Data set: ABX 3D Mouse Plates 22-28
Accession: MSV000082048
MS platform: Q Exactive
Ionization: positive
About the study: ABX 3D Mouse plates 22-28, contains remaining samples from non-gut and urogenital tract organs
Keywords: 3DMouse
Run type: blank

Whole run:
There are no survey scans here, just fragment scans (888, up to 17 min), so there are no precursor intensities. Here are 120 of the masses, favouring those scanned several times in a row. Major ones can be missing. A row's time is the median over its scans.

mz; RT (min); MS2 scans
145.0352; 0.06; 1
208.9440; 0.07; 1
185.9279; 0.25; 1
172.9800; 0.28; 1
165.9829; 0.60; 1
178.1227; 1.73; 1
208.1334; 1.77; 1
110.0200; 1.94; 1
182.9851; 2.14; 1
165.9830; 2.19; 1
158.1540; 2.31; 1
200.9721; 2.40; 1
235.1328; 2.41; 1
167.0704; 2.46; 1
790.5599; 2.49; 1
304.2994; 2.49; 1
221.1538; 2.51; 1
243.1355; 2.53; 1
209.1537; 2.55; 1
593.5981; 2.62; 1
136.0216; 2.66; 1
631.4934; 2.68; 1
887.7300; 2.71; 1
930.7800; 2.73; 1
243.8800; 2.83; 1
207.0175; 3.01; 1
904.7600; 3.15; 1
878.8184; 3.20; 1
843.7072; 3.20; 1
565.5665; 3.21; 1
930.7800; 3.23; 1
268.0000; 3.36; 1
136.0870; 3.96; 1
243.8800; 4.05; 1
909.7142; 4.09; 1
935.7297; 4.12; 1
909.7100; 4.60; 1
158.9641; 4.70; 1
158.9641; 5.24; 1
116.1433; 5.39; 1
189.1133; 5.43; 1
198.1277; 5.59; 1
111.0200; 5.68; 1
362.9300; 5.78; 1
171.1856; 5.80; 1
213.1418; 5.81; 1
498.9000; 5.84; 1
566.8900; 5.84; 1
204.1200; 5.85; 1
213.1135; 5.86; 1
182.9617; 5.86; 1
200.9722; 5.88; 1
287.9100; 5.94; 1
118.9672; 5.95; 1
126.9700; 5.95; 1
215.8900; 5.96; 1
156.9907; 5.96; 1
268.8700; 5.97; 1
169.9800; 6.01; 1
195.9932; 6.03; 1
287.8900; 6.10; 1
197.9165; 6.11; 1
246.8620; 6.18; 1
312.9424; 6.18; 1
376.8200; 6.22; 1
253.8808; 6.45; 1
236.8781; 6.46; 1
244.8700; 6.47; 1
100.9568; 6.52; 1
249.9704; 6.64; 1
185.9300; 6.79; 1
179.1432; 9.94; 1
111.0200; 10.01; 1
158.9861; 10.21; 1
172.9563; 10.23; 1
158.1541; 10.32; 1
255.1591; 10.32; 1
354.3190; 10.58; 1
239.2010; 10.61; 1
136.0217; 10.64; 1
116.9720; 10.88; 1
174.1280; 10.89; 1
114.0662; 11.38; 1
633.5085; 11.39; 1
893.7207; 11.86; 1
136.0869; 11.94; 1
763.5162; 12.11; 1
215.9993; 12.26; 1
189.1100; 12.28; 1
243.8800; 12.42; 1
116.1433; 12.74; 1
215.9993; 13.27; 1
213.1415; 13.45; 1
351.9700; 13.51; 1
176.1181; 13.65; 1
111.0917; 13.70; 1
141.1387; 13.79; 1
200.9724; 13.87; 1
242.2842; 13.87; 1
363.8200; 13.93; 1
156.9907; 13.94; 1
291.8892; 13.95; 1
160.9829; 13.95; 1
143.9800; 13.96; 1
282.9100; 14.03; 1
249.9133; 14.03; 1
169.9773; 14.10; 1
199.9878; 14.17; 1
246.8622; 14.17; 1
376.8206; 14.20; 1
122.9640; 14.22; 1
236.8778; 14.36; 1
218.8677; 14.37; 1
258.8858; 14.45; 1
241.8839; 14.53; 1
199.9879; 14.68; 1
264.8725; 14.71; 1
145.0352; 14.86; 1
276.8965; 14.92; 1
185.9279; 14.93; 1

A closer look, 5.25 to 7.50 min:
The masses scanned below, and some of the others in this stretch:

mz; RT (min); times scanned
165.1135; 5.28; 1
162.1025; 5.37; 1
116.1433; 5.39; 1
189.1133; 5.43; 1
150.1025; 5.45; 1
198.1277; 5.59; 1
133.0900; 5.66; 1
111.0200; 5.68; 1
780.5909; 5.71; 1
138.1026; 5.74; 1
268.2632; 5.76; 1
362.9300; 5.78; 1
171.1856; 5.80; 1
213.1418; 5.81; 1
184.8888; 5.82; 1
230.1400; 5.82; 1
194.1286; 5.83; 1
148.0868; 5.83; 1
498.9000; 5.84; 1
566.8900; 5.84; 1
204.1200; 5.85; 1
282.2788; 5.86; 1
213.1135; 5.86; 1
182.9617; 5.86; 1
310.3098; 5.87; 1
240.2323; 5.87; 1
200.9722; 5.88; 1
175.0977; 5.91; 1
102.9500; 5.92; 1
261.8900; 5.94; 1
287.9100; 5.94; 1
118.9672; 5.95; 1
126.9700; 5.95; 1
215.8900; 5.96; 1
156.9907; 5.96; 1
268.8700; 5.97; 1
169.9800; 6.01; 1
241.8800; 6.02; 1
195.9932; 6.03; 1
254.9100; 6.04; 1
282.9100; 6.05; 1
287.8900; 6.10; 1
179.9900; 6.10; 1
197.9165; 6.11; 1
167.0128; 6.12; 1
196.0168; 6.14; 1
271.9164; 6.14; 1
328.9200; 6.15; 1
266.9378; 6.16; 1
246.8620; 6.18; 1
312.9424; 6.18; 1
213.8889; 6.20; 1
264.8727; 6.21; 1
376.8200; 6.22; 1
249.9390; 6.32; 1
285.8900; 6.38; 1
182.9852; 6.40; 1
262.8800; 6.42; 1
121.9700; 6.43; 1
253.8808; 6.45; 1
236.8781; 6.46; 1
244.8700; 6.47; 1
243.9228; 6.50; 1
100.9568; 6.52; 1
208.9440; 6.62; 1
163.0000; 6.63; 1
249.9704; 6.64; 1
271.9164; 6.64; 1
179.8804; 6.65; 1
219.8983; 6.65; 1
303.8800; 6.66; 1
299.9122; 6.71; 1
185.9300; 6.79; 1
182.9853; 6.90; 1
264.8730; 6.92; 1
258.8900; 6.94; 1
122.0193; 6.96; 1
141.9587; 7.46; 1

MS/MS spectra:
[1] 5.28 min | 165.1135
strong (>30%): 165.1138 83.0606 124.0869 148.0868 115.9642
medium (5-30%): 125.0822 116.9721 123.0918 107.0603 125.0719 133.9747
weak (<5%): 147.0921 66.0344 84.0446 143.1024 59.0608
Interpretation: The ion is C8H13N4+.

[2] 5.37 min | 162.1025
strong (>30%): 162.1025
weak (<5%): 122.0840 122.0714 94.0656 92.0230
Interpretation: C9H12N3+; most likely C9H11N3 as [M+H]+. No structure assigned.
Ranked candidates for C9H11N3 [M+H]+: 3,5,7-trimethyl-[1,2,4]triazolo[4,3-a]pyridine, Cc1cc(C)n2c(C)nnc2c1 (0.06); 2-(4,5,6,7-tetrahydrobenzimidazol-1-yl)acetonitrile, N#CCn1cnc2c1CCCC2 (0.03); 2-[(4,6-dimethyl-2-pyridinyl)amino]acetonitrile, Cc1cc(C)nc(NCC#N)c1 (0.03); not listed (0.88)

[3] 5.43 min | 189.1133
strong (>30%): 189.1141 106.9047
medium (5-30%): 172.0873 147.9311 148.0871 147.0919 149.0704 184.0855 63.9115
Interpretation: The ion is C10H13N4+.

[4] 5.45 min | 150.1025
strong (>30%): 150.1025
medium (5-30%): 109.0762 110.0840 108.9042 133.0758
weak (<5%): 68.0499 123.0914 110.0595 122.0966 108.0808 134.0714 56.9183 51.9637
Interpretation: The ion is C8H12N3+.

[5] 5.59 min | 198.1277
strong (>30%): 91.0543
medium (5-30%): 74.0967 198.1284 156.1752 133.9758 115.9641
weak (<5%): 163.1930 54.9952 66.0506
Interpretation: The ion is C14H16N+. Likely class: Benzene and substituted derivatives.

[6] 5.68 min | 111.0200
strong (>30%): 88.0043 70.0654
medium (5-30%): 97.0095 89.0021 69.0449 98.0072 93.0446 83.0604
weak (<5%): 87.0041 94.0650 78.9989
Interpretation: Unknown.

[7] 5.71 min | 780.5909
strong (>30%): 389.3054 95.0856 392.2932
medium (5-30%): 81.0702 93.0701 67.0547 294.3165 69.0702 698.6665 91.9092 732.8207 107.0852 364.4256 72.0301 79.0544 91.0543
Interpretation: The ion is C45H83NO7P+.

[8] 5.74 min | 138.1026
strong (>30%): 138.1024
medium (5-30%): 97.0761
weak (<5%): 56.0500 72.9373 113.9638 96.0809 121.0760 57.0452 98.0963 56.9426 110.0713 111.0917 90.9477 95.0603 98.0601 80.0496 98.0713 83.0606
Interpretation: The ion is C7H12N3+.

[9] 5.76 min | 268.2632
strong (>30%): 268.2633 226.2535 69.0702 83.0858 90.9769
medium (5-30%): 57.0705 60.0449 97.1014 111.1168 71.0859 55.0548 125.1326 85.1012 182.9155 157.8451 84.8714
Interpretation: Tentative composition C17H34NO+.

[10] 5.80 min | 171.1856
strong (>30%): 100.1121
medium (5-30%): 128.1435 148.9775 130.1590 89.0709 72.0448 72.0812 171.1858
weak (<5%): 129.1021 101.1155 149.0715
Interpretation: The ion is C10H23N2+.

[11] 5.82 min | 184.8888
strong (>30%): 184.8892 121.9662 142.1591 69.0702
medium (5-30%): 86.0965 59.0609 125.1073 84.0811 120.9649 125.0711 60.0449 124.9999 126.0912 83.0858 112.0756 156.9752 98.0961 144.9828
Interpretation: No confident match or formula.

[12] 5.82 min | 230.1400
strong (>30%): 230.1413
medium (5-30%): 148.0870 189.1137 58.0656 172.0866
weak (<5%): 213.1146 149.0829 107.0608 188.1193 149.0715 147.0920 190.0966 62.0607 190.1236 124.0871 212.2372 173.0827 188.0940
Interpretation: The ion is C12H16N5+. Likely class: Diazines.

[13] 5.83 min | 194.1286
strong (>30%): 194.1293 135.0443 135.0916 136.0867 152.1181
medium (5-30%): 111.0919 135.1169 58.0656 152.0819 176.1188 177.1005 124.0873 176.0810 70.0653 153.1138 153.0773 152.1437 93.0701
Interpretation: C10H16N3O+; most likely C10H15N3O as [M+H]+. No structure assigned.

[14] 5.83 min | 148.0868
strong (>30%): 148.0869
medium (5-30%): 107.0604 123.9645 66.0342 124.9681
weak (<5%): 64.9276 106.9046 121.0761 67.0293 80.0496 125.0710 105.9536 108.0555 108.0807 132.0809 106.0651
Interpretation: The ion is C8H10N3+. May be an in-source fragment.

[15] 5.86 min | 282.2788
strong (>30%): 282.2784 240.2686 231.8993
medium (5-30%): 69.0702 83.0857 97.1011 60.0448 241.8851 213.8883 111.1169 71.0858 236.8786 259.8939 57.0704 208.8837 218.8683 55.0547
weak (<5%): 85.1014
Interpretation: The ion is C18H36NO+.
Ranked candidates: CCCCCCC=CCCCCCCCCNC(C)=O as [M+H]+ (in silico) (0.09); N-[(2S,3R)-3-hydroxyhexadecan-2-yl]acetamide, CCCCCCCCCCCCCC(O)C(C)NC(C)=O as [M+H-H2O]+ (0.03); not listed (0.88)

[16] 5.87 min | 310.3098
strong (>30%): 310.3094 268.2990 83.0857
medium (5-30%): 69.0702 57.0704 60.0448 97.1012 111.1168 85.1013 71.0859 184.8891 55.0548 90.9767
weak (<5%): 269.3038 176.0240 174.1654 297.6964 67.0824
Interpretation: The ion is C20H40NO+.

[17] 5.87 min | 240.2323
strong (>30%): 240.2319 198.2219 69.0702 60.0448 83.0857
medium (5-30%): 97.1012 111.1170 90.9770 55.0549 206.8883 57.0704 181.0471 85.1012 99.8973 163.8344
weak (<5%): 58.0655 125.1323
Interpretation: The ion is C15H30NO+.

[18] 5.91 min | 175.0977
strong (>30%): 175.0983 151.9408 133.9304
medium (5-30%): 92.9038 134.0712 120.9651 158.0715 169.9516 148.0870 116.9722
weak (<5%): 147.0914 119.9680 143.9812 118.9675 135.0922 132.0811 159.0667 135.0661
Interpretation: Tentative composition C9H11N4+. This ion alone may not settle the call.

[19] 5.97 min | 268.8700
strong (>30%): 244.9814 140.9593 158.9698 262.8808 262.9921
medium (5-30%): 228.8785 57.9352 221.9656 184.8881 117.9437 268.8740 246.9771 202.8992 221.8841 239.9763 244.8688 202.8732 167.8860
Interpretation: Reads as inorganic or metal-containing ion.

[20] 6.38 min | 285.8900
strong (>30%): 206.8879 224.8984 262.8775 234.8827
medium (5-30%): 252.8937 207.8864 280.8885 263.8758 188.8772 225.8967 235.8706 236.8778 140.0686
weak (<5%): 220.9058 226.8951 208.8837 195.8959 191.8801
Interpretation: Reads as inorganic or metal-containing ion.

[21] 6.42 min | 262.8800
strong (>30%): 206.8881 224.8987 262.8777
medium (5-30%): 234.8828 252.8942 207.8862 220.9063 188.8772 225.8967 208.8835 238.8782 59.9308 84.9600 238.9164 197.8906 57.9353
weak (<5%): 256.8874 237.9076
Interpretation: Reads as inorganic or metal-containing ion.

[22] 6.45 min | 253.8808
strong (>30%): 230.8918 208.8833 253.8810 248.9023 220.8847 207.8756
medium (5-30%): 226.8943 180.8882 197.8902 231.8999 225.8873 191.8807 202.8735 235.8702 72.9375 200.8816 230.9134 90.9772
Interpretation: Reads as inorganic or metal-containing ion.

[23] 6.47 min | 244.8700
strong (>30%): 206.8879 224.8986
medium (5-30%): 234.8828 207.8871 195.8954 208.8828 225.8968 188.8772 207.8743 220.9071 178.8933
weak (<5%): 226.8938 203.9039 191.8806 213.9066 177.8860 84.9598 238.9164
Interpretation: Reads as inorganic or metal-containing ion.

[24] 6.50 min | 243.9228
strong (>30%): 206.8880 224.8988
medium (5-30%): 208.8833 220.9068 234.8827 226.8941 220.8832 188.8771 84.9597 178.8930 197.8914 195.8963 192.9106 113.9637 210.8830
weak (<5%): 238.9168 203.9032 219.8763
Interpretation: Reads as inorganic or metal-containing ion.

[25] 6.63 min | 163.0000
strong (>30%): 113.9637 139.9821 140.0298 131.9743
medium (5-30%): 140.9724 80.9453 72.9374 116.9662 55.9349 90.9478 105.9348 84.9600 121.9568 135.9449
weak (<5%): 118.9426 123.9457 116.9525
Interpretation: Reads as inorganic or metal-containing ion.

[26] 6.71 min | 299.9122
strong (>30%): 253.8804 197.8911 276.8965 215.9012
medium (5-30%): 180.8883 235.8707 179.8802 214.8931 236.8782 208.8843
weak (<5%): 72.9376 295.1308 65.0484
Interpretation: Reads as inorganic or metal-containing ion.

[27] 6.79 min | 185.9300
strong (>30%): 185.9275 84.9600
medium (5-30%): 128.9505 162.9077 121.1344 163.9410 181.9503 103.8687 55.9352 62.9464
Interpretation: Reads as inorganic or metal-containing ion.

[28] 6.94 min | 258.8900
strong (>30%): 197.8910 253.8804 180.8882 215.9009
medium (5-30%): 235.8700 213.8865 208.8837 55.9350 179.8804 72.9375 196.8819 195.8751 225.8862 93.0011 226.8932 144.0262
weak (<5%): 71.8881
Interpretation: Reads as inorganic or metal-containing ion.

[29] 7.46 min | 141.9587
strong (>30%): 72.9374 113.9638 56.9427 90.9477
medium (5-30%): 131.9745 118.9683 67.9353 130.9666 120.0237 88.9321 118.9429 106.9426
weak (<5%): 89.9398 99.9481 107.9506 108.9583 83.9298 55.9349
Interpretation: Reads as inorganic or metal-containing ion.

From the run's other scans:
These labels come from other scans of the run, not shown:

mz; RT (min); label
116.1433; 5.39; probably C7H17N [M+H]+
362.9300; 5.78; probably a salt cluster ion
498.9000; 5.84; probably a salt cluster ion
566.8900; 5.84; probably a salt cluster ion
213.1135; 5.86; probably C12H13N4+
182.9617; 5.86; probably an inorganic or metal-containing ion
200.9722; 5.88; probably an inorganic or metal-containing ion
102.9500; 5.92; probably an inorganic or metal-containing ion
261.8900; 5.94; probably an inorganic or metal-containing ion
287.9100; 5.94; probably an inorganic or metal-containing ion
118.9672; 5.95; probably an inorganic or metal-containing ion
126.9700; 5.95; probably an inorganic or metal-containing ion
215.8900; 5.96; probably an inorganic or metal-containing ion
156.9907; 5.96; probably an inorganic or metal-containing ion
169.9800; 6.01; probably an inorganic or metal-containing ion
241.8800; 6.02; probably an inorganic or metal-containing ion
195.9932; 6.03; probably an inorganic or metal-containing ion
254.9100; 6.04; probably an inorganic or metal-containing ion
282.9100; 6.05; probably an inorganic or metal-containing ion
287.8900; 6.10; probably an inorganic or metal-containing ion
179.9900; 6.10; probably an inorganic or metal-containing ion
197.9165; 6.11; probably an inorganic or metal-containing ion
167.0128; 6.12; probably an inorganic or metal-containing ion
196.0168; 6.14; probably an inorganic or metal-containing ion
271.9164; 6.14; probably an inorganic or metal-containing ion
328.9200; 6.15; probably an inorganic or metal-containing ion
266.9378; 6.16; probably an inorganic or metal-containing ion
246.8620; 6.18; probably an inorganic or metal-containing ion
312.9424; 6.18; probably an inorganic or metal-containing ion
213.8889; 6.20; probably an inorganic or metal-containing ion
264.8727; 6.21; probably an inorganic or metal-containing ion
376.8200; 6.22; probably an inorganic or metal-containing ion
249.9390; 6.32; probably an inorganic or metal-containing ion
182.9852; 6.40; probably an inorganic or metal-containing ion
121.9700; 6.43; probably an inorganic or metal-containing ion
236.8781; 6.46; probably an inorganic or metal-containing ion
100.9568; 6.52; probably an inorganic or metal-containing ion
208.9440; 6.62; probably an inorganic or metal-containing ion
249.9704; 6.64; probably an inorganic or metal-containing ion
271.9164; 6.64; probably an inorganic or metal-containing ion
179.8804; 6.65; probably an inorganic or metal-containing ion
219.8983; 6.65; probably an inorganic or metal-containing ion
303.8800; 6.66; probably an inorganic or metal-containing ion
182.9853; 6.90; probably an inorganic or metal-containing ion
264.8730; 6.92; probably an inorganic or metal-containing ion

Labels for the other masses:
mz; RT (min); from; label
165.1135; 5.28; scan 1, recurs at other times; C8H13N4+ (perhaps background, or a peak's tail)
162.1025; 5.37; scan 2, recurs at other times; probably C9H11N3 [M+H]+ (perhaps background, or a peak's tail)
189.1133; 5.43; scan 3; probably C10H13N4+
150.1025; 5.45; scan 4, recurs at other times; C8H12N3+ (perhaps background, or a peak's tail)
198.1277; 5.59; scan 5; C14H16N+
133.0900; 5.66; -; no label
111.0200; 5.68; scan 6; no label
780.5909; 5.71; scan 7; C45H83NO7P+
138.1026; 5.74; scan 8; C7H12N3+
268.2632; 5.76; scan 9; tentatively C17H34NO+
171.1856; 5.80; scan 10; C10H23N2+
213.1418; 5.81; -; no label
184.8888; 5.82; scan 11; no label
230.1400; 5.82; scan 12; C12H16N5+
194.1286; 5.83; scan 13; probably C10H15N3O [M+H]+
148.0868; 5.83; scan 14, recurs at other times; C8H10N3+ (perhaps background, or a peak's tail)
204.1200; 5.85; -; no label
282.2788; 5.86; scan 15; C18H36NO+
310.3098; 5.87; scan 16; C20H40NO+
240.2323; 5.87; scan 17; C15H30NO+
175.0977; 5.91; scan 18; tentatively C9H11N4+
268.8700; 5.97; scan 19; probably an inorganic or metal-containing ion
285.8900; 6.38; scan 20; probably an inorganic or metal-containing ion
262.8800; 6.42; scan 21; probably an inorganic or metal-containing ion
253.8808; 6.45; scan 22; probably an inorganic or metal-containing ion
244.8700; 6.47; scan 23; probably an inorganic or metal-containing ion
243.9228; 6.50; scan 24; probably an inorganic or metal-containing ion
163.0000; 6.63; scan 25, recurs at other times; probably an inorganic or metal-containing ion (perhaps background, or a peak's tail)
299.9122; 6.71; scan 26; probably an inorganic or metal-containing ion
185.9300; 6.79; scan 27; probably an inorganic or metal-containing ion
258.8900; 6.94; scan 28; probably an inorganic or metal-containing ion
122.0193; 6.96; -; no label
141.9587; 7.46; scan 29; probably an inorganic or metal-containing ion